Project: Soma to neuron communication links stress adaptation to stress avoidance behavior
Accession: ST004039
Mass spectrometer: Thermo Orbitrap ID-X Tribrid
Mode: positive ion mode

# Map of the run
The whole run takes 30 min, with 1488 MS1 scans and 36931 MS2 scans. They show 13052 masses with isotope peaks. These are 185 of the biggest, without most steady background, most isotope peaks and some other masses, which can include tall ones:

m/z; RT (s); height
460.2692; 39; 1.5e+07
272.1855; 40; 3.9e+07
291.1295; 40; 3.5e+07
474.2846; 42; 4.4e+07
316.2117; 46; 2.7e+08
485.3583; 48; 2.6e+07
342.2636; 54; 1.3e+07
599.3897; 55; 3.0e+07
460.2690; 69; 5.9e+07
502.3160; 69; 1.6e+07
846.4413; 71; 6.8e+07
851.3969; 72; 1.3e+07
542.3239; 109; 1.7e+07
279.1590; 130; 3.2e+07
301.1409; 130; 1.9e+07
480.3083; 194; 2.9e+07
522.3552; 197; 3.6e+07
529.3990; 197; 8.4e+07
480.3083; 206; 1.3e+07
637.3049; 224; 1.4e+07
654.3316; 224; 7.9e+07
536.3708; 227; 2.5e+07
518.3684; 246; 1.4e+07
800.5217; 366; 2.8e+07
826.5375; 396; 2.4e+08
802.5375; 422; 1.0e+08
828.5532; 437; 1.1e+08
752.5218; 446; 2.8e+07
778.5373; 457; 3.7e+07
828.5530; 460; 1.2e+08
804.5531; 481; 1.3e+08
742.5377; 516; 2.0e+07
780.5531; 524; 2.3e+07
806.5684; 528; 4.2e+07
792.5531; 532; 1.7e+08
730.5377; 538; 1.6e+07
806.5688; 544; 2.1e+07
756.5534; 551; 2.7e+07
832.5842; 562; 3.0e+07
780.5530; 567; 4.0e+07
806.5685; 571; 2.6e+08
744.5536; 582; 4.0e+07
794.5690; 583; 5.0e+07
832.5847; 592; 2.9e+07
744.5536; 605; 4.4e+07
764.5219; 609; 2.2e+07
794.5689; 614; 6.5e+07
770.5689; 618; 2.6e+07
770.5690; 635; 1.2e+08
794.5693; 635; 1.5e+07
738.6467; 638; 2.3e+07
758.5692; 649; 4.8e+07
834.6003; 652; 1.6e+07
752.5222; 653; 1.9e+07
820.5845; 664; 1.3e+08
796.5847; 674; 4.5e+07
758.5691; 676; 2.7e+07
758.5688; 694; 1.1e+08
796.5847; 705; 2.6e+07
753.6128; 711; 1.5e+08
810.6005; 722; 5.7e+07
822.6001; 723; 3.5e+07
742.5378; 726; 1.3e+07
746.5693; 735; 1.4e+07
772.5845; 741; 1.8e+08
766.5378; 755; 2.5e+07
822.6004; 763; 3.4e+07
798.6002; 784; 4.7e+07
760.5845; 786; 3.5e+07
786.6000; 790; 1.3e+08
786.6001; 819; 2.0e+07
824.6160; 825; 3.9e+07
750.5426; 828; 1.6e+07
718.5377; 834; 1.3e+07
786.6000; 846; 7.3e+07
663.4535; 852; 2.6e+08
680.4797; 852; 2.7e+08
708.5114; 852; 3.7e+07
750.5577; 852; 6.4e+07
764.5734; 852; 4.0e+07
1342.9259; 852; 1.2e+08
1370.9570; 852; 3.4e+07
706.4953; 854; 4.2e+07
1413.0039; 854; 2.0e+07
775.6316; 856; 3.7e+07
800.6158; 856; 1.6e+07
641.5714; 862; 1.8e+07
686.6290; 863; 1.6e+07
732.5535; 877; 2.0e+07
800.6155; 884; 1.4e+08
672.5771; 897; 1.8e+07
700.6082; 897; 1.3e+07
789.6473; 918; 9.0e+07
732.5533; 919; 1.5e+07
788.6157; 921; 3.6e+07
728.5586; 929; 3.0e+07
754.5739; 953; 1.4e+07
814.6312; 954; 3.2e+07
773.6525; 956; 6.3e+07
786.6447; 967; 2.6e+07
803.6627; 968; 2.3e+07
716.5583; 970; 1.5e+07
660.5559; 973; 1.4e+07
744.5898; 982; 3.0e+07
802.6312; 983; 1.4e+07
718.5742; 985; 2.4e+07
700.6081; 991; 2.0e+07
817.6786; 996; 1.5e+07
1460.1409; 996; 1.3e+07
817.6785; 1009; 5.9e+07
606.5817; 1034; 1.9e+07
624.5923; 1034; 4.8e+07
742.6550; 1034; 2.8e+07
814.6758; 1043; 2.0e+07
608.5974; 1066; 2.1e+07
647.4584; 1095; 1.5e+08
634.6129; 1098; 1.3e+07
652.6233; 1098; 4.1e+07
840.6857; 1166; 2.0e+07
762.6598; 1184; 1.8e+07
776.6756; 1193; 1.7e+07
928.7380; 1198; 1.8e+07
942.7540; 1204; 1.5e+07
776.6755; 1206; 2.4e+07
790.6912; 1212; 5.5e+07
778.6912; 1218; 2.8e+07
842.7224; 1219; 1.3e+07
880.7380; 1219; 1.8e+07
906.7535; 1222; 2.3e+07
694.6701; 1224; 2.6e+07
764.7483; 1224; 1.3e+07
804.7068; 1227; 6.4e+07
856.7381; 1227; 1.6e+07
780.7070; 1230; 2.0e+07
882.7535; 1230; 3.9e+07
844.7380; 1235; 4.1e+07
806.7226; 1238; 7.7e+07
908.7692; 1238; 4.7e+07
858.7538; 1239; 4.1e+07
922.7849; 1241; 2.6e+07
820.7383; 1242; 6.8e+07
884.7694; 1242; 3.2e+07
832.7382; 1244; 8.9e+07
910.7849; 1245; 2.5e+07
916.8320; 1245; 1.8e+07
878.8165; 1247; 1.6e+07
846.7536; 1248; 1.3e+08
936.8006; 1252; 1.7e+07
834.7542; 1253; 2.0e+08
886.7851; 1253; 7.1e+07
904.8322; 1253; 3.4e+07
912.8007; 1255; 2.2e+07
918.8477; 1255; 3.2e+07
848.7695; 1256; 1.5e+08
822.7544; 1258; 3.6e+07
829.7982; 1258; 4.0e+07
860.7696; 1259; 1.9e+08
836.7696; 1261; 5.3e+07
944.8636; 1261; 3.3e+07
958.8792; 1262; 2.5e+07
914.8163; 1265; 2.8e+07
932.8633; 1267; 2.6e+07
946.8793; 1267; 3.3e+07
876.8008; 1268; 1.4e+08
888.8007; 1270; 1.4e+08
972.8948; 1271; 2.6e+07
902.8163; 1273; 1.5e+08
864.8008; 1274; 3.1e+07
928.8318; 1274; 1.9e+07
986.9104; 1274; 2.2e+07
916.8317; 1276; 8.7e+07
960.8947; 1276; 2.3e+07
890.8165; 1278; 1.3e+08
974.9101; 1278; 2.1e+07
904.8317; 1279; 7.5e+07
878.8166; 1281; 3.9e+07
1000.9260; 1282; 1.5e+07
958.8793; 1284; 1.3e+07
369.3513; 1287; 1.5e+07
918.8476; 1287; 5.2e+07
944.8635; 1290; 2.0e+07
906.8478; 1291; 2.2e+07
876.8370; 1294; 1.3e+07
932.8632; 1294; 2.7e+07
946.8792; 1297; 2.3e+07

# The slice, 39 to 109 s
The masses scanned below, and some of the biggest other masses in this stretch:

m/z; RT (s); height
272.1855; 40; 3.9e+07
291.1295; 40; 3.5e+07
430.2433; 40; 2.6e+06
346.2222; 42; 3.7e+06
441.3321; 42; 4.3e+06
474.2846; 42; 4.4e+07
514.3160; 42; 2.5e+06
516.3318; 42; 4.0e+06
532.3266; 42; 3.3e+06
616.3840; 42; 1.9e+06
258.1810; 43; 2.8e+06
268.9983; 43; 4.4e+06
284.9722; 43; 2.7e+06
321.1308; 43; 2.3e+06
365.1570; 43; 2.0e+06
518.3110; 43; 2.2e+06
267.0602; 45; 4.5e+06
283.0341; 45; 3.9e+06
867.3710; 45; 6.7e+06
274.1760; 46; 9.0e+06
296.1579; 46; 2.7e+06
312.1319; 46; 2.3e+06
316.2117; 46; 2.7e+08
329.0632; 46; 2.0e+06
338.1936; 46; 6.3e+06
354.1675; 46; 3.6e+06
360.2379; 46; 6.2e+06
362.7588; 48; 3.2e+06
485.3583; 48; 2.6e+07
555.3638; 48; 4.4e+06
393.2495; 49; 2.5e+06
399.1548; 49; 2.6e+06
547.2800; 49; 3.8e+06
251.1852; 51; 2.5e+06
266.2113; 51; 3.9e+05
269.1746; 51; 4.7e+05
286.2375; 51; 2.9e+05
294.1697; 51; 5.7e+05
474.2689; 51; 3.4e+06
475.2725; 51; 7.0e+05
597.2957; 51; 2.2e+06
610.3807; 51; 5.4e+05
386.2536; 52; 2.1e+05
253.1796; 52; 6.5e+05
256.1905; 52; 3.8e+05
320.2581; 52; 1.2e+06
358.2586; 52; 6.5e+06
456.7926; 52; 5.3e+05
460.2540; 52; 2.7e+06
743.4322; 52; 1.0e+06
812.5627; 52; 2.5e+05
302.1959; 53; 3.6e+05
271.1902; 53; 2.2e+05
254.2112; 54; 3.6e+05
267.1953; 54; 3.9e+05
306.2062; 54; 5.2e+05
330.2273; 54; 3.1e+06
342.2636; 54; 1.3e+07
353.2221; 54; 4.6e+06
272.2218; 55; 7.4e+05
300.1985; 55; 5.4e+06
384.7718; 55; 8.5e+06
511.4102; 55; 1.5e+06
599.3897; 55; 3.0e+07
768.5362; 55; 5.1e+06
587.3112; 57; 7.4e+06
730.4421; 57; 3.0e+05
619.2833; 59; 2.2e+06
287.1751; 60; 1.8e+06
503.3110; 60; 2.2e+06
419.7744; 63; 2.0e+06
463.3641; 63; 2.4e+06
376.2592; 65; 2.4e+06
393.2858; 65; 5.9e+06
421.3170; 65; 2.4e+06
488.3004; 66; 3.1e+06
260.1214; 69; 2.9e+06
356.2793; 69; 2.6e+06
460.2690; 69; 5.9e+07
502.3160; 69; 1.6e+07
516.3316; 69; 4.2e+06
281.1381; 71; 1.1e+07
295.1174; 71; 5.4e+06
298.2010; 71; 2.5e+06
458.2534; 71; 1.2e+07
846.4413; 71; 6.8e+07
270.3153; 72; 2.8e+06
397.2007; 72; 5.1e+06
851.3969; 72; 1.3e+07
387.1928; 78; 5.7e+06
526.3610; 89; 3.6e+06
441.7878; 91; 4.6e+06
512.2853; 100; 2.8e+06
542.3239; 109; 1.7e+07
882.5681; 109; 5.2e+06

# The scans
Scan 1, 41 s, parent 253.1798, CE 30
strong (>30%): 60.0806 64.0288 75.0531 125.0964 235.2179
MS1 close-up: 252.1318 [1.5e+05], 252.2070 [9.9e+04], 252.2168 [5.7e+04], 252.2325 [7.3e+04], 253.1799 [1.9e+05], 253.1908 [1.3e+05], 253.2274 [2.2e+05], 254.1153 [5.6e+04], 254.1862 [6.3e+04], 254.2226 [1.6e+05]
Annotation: Best ion formula, uncertain: C15H25O3+. This scan alone may not settle the call. The spectrum may be mixed.

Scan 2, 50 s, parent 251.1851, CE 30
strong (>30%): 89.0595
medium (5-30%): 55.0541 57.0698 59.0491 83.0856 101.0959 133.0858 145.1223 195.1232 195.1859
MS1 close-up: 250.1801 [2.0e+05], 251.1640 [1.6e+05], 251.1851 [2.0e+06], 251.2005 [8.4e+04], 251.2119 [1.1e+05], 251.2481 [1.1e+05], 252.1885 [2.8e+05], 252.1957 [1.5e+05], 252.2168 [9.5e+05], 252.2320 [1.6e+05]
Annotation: Level 2: Tetraethyleneglycol monobutyl ether | C12H26O5 | [M+H]+ | CCCCOCCOCCOCCOCCO.
Peaks:
  55.0541 C4H7+
  57.0698 C4H9+
  59.0491 C3H7O+
  83.0856 C6H11+
  89.0595 C4H9O2+
  101.0959 C6H13O+
  133.0858 C6H13O3+
  145.1223 C8H17O2+
  195.1232 C8H19O5+ loss of C4H8

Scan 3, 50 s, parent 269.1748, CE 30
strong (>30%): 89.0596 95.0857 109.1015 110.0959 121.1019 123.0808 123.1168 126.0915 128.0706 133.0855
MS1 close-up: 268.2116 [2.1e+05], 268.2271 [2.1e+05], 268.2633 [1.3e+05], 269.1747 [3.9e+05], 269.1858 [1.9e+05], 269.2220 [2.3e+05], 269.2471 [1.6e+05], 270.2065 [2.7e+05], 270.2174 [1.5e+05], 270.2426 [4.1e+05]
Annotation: Best ion formula, uncertain: C15H25O4+. This scan alone may not settle the call. The spectrum may be mixed.
Peaks:
  95.0857 C7H11+
  109.1015 C8H13+
  121.1019 C9H13+
  123.0808 C8H11O+
  123.1168 C9H15+

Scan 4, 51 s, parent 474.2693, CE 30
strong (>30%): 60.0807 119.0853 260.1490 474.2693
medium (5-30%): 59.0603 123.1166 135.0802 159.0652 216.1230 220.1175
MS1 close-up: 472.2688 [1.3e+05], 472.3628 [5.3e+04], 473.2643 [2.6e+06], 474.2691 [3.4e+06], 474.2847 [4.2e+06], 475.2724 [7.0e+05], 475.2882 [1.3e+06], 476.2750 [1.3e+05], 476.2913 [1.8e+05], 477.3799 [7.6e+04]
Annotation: Tentative formulas, best first: C23H40NO9+, score 0.75. Under C23H40NO9+: peaks explained: 260.1490 C12H22NO5+, 220.1175 C9H18NO5+, 216.1230 C10H18NO4+, 159.0652 C7H11O4+, 135.0802 C9H11O+, 123.1166 C9H15+, 119.0853 C9H11+. The spectrum may be mixed.

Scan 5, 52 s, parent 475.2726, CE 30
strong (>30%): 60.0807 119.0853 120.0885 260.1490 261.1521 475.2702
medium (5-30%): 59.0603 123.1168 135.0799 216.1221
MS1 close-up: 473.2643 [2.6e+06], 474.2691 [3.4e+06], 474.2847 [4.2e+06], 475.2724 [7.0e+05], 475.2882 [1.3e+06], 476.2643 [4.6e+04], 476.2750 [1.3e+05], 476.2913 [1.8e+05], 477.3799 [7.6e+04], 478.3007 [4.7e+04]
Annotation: By mass alone: 135.0799 C9H11O+, 123.1168 C9H15+, 119.0853 C9H11+, 60.0807 C3H10N+, 59.0603 C2H7N2+. The spectrum may be mixed.

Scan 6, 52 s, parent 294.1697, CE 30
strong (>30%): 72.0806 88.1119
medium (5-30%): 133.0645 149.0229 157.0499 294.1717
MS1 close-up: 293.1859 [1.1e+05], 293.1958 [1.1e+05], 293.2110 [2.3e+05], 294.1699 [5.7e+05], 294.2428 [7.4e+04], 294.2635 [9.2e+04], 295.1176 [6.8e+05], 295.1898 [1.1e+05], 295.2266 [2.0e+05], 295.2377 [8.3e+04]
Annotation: The ion is C16H24NO4+. Another ion of the same compound would help confirm this.
Peaks:
  133.0645 C9H9O+
  149.0229 C8H5O3+
  157.0499 C7H9O4+
  294.1717 precursor

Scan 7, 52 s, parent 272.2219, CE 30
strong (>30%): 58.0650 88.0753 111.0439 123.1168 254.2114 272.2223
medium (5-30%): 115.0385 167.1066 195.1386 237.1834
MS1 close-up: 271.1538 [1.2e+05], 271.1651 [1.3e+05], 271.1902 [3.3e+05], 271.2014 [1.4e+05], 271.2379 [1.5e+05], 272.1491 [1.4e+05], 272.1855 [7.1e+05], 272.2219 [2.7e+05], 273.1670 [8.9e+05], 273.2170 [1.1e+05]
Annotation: The ion is C15H30NO3+.
Peaks:
  58.0650 C3H8N+
  88.0753 C4H10NO+
  111.0439 C6H7O2+
  115.0385 C5H7O3+
  123.1168 C9H15+
  195.1386 C12H19O2+
  254.2114 C15H28NO2+ loss of H2O
  272.2223 precursor

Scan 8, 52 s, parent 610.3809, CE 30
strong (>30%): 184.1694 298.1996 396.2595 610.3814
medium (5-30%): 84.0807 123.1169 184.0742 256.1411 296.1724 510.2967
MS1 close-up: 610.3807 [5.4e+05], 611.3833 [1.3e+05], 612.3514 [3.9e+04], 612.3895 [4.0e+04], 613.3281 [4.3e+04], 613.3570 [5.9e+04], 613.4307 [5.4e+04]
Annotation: Best ion formula, uncertain: C26H58NO14+. What was isolated is the M+2 isotope of that ion.

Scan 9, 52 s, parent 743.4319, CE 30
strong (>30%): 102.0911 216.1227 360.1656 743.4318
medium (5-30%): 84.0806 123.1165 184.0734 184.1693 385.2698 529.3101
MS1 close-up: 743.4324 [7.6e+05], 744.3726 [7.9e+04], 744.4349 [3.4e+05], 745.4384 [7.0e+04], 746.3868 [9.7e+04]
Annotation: By mass alone: 123.1165 C9H15+, 102.0911 C5H12NO+, 84.0806 C5H10N+.

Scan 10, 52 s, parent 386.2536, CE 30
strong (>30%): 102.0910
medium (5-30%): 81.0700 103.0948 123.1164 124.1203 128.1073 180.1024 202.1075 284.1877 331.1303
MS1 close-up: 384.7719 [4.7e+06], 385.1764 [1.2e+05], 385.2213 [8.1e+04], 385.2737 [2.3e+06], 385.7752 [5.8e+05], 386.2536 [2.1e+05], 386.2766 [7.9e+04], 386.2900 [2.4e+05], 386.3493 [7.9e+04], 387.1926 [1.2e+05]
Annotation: Tentative formulas, best first: C20H36NO6+, score 0.51. Under C20H36NO6+: peaks explained: 202.1075 C9H16NO4+, 180.1024 C10H14NO2+, 123.1164 C9H15+, 81.0700 C6H9+. The spectrum may be mixed.

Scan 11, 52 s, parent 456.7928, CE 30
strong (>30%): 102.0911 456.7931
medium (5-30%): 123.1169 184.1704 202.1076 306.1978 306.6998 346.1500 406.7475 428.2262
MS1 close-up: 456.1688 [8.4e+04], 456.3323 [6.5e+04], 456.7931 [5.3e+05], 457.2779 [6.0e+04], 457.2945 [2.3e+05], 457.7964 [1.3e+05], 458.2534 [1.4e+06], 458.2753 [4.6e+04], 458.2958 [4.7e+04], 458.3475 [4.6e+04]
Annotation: By mass alone: 123.1169 C9H15+, 102.0911 C5H12NO+.

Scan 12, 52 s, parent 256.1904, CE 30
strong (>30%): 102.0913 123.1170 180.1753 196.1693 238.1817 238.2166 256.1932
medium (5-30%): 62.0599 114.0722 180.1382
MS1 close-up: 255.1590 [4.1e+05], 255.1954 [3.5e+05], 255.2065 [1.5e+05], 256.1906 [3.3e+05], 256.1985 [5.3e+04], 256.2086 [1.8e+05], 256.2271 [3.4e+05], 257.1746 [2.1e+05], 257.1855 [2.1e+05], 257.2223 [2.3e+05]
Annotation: Best ion formula, uncertain: C14H26NO3+. The spectrum may be mixed.
Peaks:
  62.0599 C2H8NO+
  102.0913 C5H12NO+
  123.1170 C9H15+
  180.1382 C11H18NO+ loss of C3H8O2
  196.1693 C12H22NO+ loss of C2H4O2
  256.1932 precursor

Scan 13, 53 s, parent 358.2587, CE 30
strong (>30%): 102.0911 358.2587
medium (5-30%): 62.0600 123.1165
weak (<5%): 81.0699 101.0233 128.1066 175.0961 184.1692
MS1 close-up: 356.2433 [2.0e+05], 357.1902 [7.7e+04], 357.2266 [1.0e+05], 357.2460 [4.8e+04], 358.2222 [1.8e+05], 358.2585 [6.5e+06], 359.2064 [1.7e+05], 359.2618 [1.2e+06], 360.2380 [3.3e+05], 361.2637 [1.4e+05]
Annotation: Best ion formula, uncertain: C19H36NO5+.
Peaks:
  62.0600 C2H8NO+
  102.0911 C5H12NO+
  123.1165 C9H15+
  128.1066 C7H14NO+
  358.2587 precursor
Possible structures for C19H35NO5 [M+H]+ (probability):
  CCCCOC(=O)CCC(=O)OC1CC(C)(C)N(CCO)C(C)(C)C1 (in silico): 12%
  something else: 88%

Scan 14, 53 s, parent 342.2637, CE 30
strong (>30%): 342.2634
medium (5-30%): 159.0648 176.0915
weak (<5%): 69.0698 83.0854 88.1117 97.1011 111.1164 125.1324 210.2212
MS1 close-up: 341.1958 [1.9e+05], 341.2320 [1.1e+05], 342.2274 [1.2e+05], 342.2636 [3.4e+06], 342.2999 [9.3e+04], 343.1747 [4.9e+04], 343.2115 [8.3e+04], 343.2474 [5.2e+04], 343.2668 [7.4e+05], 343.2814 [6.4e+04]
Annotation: The ion is C19H36NO4+.
Peaks:
  69.0698 C5H9+
  83.0854 C6H11+
  88.1117 C5H14N+
  97.1011 C7H13+
  111.1164 C8H15+
  125.1324 C9H17+
  159.0648 C7H11O4+
  176.0915 C7H14NO4+
  210.2212 C14H28N+
  342.2634 precursor

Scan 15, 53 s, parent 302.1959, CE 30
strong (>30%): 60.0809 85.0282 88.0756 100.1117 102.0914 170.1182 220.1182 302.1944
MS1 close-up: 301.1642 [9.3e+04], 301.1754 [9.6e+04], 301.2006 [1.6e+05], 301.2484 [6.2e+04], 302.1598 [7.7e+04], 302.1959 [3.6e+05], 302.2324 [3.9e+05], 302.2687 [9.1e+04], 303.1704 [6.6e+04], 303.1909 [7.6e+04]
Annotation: The ion is C15H28NO5+. Class: Fatty Acyls.
Peaks:
  60.0809 C3H10N+
  85.0282 C4H5O2+
  88.0756 C4H10NO+
  100.1117 C6H14N+
  102.0914 C5H12NO+
  170.1182 C9H16NO2+
  220.1182 C9H18NO5+ loss of C6H10
  302.1944 precursor

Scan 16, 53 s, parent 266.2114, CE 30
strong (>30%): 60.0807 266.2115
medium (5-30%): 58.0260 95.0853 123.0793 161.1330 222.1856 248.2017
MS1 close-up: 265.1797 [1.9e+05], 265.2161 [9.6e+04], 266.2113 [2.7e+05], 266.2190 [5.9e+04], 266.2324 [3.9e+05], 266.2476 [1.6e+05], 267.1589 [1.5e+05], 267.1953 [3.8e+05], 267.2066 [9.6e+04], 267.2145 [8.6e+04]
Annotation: The ion is C16H28NO2+.
Peaks:
  60.0807 C3H10N+
  95.0853 C7H11+
  123.0793 C8H11O+
  161.1330 C12H17+
  222.1856 C14H24NO+ loss of C2H4O
  266.2115 precursor

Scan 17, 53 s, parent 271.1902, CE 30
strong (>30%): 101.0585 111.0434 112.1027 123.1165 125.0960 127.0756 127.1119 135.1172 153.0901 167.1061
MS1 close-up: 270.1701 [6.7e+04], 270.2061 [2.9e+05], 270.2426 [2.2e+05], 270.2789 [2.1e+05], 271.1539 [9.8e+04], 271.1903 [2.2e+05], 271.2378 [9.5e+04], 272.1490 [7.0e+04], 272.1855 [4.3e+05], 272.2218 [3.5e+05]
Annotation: Best ion formula, uncertain: C15H27O4+. The spectrum may be mixed.
Peaks:
  101.0585 C5H9O2+
  111.0434 C6H7O2+
  123.1165 C9H15+
  125.0960 C8H13O+
  127.0756 C7H11O2+
  127.1119 C8H15O+
  135.1172 C10H15+
  153.0901 C9H13O2+
  167.1061 C10H15O2+

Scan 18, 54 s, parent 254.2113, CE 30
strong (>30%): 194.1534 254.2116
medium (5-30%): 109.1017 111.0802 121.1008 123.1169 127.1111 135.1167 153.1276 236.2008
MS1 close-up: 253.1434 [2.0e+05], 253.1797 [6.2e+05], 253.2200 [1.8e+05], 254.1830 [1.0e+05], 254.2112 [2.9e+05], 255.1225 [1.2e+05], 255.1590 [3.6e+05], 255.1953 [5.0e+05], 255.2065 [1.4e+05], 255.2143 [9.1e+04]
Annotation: The ion is C15H28NO2+.
Peaks:
  109.1017 C8H13+
  111.0802 C7H11O+
  121.1008 C9H13+
  123.1169 C9H15+
  127.1111 C8H15O+
  135.1167 C10H15+
  153.1276 C10H17O+
  194.1534 C12H20NO+ loss of C3H8O
  236.2008 C15H26NO+ loss of H2O
  254.2116 precursor

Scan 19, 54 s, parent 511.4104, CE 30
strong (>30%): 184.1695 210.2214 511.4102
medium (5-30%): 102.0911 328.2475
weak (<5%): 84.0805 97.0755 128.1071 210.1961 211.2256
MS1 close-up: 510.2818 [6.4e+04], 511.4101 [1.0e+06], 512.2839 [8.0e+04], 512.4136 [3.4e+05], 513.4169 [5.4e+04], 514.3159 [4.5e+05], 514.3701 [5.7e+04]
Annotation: Precursor ion composition C29H55N2O5+; no structure assigned.
Peaks:
  84.0805 C5H10N+
  97.0755 C5H9N2+
  102.0911 C5H12NO+
  128.1071 C7H14NO+
  184.1695 C11H22NO+
  210.2214 C14H28N+
  328.2475 C18H34NO4+
  511.4102 precursor

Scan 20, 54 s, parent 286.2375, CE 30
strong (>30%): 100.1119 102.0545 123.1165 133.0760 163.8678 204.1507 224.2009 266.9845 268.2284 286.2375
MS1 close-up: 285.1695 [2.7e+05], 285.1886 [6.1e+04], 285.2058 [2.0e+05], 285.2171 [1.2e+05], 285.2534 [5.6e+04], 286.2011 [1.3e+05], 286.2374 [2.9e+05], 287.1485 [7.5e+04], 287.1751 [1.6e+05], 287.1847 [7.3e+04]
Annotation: Best ion formula, uncertain: C16H32NO3+.

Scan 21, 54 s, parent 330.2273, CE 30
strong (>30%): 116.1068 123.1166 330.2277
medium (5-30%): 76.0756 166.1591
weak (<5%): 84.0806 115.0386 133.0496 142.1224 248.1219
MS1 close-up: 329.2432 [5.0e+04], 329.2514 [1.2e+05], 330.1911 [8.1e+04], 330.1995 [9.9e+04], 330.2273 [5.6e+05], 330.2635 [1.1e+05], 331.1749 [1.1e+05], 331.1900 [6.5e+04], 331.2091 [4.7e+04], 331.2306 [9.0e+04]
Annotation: C17H32NO5+; most likely C17H31NO5 as [M+H]+. No structure assigned. Class: Fatty Acyls.
Peaks:
  76.0756 C3H10NO+
  84.0806 C5H10N+
  115.0386 C5H7O3+
  116.1068 C6H14NO+
  123.1166 C9H15+
  142.1224 C8H16NO+
  166.1591 C11H20N+
  330.2277 precursor
Possible structures for C17H31NO5 [M+H]+ (probability):
  COCCN1C(C)(C)CC(OC(=O)CCCC(=O)O)CC1(C)C (in silico): 9%
  COCCN1C(C)(C)CC(OC(=O)CCC(=O)OC)CC1(C)C (in silico): 6%
  something else: 85%

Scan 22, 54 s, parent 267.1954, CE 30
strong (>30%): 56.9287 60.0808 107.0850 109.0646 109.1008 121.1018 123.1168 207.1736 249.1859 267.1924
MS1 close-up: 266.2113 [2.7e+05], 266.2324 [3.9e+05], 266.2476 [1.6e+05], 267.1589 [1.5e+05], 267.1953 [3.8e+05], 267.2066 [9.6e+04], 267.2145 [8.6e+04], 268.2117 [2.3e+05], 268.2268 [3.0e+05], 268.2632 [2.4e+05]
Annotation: C16H27O3+; most likely C16H26O3 as [M+H]+. No structure assigned. Class: Prenol lipids. The spectrum may be mixed.
Peaks:
  107.0850 C8H11+
  109.0646 C7H9O+
  109.1008 C8H13+
  121.1018 C9H13+
  123.1168 C9H15+
  207.1736 C14H23O+ loss of C2H4O2
  267.1924 precursor
Possible structures for C16H26O3 [M+H]+ (probability):
  COC(=O)C=C(C)CCC=C(C)CCC1OC1(C)C: 29%
  COC(=O)C1OC1(C)CCC=C(C)CCC=C(C)C: 12%
  [(5Z)-3,6,10-trimethyl-2-oxoundeca-5,9-dien-3-yl] acetate, CC(=O)OC(C)(CC=C(C)CCC=C(C)C)C(C)=O: 7%
  Juvenile hormone II acid, CCC1(C)OC1CCC(C)=CCCC(C)=CC(=O)O: 6%
  something else: 46%

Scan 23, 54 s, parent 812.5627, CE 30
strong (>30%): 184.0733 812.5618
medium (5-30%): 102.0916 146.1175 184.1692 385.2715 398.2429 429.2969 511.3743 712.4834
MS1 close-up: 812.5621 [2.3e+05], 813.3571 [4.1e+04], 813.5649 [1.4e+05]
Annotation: By mass alone: 146.1175 C7H16NO2+, 102.0916 C5H12NO+.

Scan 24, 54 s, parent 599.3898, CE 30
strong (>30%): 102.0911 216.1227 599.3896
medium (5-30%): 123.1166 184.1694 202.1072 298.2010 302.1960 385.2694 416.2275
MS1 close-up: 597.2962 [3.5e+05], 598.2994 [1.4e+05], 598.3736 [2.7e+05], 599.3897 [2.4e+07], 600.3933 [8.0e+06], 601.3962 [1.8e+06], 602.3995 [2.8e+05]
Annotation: Tentative formulas, best first: C31H55N2O9+, score 0.87. Under C31H55N2O9+: assigned product ions: 416.2275 C20H34NO8+, 385.2694 C20H37N2O5+, 302.1960 C15H28NO5+, 298.2010 C16H28NO4+, 216.1227 C10H18NO4+, 202.1072 C9H16NO4+, 184.1694 C11H22NO+, 123.1166 C9H15+, 102.0911 C5H12NO+.

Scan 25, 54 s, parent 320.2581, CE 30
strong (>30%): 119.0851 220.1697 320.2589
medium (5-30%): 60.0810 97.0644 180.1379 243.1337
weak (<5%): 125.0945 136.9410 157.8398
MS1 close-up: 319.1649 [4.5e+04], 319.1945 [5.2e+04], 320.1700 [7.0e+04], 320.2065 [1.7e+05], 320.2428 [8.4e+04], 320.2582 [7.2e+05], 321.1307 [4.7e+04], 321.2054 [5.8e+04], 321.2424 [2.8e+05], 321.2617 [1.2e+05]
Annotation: C20H34NO2+; most likely C20H33NO2 as [M+H]+. No structure assigned.
Peaks:
  60.0810 C3H10N+
  97.0644 C6H9O+
  119.0851 C9H11+
  180.1379 C11H18NO+
  220.1697 C14H22NO+
  320.2589 precursor

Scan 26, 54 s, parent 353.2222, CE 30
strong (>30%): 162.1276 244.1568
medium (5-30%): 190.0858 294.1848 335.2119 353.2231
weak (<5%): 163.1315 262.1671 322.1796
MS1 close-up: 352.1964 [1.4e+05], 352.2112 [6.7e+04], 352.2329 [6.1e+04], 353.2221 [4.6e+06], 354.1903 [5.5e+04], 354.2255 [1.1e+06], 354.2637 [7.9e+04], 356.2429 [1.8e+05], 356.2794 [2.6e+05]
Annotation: The ion is C22H29N2O2+. Class: Oxazinanes.
Peaks:
  162.1276 C11H16N+
  190.0858 C11H12NO2+
  244.1568 C15H20N2O+•
  294.1848 C20H24NO+ loss of C2H5NO
  335.2119 C22H27N2O+ loss of H2O
  353.2231 precursor

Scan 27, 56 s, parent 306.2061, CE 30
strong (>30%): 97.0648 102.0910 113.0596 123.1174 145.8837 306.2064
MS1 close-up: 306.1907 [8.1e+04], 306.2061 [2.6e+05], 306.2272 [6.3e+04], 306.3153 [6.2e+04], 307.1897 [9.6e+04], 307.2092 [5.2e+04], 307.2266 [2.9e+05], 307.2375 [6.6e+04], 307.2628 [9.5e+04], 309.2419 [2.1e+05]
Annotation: The ion is C18H28NO3+.
Peaks:
  97.0648 C6H9O+
  102.0910 C5H12NO+
  113.0596 C6H9O2+
  123.1174 C9H15+
  306.2064 precursor

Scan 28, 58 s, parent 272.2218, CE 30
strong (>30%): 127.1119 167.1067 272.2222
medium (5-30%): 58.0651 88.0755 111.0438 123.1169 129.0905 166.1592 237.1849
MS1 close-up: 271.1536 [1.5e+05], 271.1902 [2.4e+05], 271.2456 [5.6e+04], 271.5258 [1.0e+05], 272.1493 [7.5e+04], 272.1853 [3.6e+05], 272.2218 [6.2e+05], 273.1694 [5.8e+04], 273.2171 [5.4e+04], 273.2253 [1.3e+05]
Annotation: The ion is C15H30NO3+.
Peaks:
  111.0438 C6H7O2+
  123.1169 C9H15+
  127.1119 C8H15O+
  129.0905 C7H13O2+
  166.1592 C11H20N+
  237.1849 C15H25O2+ loss of H2O + NH3
  272.2222 precursor

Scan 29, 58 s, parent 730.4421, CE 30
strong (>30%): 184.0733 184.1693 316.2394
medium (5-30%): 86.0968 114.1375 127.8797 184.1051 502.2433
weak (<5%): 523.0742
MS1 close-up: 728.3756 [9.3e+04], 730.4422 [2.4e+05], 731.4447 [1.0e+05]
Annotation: Level 4: C41H65NO8P+.
Peaks:
  86.0968 C5H12N+
  184.0733 C5H15NO4P+
  184.1693 C11H22NO+

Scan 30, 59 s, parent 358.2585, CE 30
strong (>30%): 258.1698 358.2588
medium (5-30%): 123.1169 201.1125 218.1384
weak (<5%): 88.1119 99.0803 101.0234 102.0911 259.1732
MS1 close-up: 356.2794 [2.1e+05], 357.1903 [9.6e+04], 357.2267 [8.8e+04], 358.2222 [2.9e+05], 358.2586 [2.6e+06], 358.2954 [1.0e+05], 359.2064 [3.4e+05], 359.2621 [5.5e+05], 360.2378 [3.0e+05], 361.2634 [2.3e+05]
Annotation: C19H36NO5+; most likely C19H35NO5 as [M+H]+. No structure assigned. Class: Fatty Acyls.
Peaks:
  88.1119 C5H14N+
  101.0234 C4H5O3+
  102.0911 C5H12NO+
  123.1169 C9H15+
  201.1125 C10H17O4+
  218.1384 C10H20NO4+
  258.1698 C13H24NO4+
  358.2588 precursor
Possible structures for C19H35NO5 [M+H]+ (probability):
  CCC(CC)(C(=O)OC)C(=O)OCCN1C(C)(C)CC(O)CC1(C)C: 16%
  CCCCOC(=O)CCC(=O)OCCN1C(C)(C)CC(O)CC1(C)C (in silico): 13%
  something else: 71%

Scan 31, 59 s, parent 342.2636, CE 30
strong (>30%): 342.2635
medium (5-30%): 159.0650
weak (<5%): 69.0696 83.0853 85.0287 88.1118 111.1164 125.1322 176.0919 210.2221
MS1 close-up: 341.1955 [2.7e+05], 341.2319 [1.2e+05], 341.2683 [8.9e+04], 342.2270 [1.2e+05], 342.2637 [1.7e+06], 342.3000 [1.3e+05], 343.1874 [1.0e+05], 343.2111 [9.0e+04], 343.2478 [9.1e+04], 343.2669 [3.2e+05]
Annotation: The ion is C19H36NO4+.
Peaks:
  69.0696 C5H9+
  83.0853 C6H11+
  85.0287 C4H5O2+
  88.1118 C5H14N+
  111.1164 C8H15+
  125.1322 C9H17+
  159.0650 C7H11O4+
  176.0919 C7H14NO4+
  210.2221 C14H28N+
  342.2635 precursor

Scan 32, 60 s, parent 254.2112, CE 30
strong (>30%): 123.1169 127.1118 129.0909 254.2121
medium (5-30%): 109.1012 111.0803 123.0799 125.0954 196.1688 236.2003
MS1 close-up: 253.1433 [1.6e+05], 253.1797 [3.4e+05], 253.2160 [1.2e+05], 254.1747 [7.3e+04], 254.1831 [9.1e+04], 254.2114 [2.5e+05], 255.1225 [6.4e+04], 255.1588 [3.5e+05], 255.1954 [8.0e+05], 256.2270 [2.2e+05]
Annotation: The ion is C15H28NO2+.
Peaks:
  109.1012 C8H13+
  111.0803 C7H11O+
  123.0799 C8H11O+
  123.1169 C9H15+
  125.0954 C8H13O+
  127.1118 C8H15O+
  129.0909 C7H13O2+
  196.1688 C12H22NO+ loss of C3H6O
  236.2003 C15H26NO+ loss of H2O
  254.2121 precursor

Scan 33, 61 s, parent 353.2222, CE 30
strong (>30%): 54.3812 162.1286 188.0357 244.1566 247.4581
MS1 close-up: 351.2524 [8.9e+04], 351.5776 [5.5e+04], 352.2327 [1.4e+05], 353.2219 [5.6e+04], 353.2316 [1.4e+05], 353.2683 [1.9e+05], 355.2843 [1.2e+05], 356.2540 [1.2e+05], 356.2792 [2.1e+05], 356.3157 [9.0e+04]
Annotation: The ion is C22H29N2O2+. This scan alone may not settle the call. The spectrum may be mixed.

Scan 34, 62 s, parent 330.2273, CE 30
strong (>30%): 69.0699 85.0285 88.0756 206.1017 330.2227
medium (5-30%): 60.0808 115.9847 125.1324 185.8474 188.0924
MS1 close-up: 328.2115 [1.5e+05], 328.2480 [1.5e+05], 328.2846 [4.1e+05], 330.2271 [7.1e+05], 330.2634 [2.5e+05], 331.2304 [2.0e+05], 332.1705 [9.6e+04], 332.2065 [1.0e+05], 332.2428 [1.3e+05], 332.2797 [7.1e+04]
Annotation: Level 3: CAR 10:1;O | C17H31NO5 | [M+H]+.
Peaks:
  60.0808 C3H10N+
  69.0699 C5H9+
  85.0285 C4H5O2+
  88.0756 C4H10NO+
  125.1324 C9H17+
  206.1017 C8H16NO5+

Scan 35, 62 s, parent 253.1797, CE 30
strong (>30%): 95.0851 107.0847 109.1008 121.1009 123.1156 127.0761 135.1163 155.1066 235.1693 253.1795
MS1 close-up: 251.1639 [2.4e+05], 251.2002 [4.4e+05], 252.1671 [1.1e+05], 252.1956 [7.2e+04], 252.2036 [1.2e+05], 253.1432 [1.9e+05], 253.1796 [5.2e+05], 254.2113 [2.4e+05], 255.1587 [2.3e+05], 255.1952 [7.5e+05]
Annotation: The ion is C15H25O3+.
Peaks:
  95.0851 C7H11+
  107.0847 C8H11+
  109.1008 C8H13+
  121.1009 C9H13+
  123.1156 C9H15+
  135.1163 C10H15+
  155.1066 C9H15O2+ loss of C6H10O
  235.1693 C15H23O2+ loss of H2O
  253.1795 precursor

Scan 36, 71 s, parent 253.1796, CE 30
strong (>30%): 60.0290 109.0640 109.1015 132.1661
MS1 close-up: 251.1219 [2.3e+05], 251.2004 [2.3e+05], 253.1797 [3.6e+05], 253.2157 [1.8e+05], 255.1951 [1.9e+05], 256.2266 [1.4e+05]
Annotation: The ion is C15H25O3+.
Peaks:
  109.0640 C7H9O+
  109.1015 C8H13+
Possible structures for C15H24O3 [M+H]+ (probability):
  methyl 3-(3,4-dimethyl-5-pentylfuran-2-yl)propanoate, CCCCCc1oc(CCC(=O)OC)c(C)c1C: 4%
  CC1CCC2(C)C(C1)OC1CC(O)C2(C)C12CO2: 3%
  (4-methyl-2-oxocyclohex-3-en-1-yl) octanoate, CCCCCCCC(=O)OC1CCC(C)=CC1=O: 3%
  something else: 90%

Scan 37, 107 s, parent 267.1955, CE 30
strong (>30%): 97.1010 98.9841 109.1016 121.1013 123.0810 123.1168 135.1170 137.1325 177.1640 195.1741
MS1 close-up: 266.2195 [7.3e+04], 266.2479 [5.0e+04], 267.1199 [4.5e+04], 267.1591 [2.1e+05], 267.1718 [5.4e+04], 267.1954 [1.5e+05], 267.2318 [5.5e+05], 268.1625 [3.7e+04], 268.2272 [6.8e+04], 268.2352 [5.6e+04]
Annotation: The ion is C16H27O3+. The spectrum may be mixed.
Peaks:
  97.1010 C7H13+
  109.1016 C8H13+
  121.1013 C9H13+
  123.0810 C8H11O+
  123.1168 C9H15+
  135.1170 C10H15+
  137.1325 C10H17+
  177.1640 C13H21+ loss of C3H6O3
  195.1741 C13H23O+ loss of C3H4O2

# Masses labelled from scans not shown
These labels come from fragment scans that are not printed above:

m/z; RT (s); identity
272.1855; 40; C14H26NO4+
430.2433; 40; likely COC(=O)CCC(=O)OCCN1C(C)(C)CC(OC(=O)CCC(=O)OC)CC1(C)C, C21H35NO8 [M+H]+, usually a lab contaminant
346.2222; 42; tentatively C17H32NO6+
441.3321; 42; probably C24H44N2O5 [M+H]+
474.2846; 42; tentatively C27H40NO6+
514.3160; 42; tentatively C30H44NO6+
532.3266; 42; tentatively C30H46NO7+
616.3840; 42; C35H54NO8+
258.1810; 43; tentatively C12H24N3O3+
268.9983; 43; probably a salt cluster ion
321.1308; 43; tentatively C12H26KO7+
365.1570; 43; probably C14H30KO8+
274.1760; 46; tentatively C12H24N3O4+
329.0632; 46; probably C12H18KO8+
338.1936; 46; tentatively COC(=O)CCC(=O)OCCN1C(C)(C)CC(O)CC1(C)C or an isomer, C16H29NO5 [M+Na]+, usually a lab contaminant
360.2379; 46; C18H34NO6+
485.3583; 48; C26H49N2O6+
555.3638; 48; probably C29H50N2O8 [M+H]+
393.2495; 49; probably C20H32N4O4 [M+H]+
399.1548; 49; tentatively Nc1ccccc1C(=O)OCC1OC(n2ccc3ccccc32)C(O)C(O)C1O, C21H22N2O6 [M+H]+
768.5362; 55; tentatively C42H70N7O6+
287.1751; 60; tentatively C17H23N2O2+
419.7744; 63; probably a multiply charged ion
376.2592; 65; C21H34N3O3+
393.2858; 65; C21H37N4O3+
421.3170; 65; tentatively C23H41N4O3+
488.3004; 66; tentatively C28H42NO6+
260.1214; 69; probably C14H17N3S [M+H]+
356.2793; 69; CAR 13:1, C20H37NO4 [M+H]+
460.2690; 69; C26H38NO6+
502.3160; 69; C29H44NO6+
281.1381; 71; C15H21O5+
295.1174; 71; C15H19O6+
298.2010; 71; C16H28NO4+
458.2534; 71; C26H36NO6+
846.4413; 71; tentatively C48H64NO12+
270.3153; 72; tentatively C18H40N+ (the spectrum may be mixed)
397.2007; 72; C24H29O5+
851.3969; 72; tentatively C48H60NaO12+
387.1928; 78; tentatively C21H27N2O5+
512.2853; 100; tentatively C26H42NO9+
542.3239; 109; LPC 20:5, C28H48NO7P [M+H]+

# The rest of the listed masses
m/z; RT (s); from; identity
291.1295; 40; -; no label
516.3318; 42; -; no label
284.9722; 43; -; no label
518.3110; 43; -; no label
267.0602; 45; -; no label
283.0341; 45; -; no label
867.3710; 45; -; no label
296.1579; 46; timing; probably [M+Na]+ of the molecule that gives 274.1760 (tentatively C12H23N3O4)
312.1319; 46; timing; probably [M+K]+ of the molecule that gives 274.1760 (tentatively C12H23N3O4)
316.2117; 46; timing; probably [M+H]+ of the molecule that gives 338.1936 (tentatively COC(=O)CCC(=O)OCCN1C(C)(C)CC(O)CC1(C)C or an isomer), usually a lab contaminant
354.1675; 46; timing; probably [M+K]+ of the molecule that gives 338.1936 (tentatively COC(=O)CCC(=O)OCCN1C(C)(C)CC(O)CC1(C)C or an isomer), usually a lab contaminant
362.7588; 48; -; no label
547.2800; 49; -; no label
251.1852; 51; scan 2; putatively Tetraethyleneglycol monobutyl ether, C12H26O5 [M+H]+, usually a lab contaminant
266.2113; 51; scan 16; C16H28NO2+
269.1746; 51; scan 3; tentatively C15H25O4+ (the spectrum may be mixed)
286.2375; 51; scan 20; tentatively C16H32NO3+
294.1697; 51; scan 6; probably C16H24NO4+
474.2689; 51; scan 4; no label
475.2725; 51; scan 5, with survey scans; probably an isotope peak of 474.2689
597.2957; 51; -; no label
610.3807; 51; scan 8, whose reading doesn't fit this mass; no label
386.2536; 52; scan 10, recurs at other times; no label (perhaps background, or a peak's tail)
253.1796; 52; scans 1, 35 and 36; tentatively C15H25O3+ (the spectrum may be mixed)
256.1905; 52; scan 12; tentatively C14H26NO3+ (the spectrum may be mixed)
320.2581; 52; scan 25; probably C20H33NO2 [M+H]+
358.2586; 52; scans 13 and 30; probably C19H35NO5 [M+H]+
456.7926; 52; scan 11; no label
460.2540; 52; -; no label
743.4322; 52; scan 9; no label
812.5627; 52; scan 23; no label
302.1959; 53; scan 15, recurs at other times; C15H28NO5+ (perhaps background, or a peak's tail)
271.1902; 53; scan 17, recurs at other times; tentatively C15H27O4+ (the spectrum may be mixed) (perhaps background, or a peak's tail)
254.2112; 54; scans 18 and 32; C15H28NO2+
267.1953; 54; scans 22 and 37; probably C16H26O3 [M+H]+ (the spectrum may be mixed)
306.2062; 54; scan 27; C18H28NO3+
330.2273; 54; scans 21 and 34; CAR 10:1;O, C17H31NO5 [M+H]+
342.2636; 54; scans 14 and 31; C19H36NO4+
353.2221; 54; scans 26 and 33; C22H29N2O2+
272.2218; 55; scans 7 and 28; C15H30NO3+
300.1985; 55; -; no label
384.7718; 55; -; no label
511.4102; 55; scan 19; C29H55N2O5+
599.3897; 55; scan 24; no label
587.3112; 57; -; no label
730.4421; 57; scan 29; C41H65NO8P+
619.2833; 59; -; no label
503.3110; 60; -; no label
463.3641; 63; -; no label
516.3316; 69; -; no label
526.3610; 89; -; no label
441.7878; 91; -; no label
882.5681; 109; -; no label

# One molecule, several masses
- At 46 s, 3 masses probably come from one molecule, tentatively COC(=O)CCC(=O)OCCN1C(C)(C)CC(O)CC1(C)C or an isomer (C16H29NO5), usually a lab contaminant: 338.1936 [M+Na]+, 316.2117 [M+H]+ and 354.1675 [M+K]+.
- At 46 s, 3 masses probably come from one molecule, C12H23N3O4: 274.1760 [M+H]+, 296.1579 [M+Na]+ and 312.1319 [M+K]+.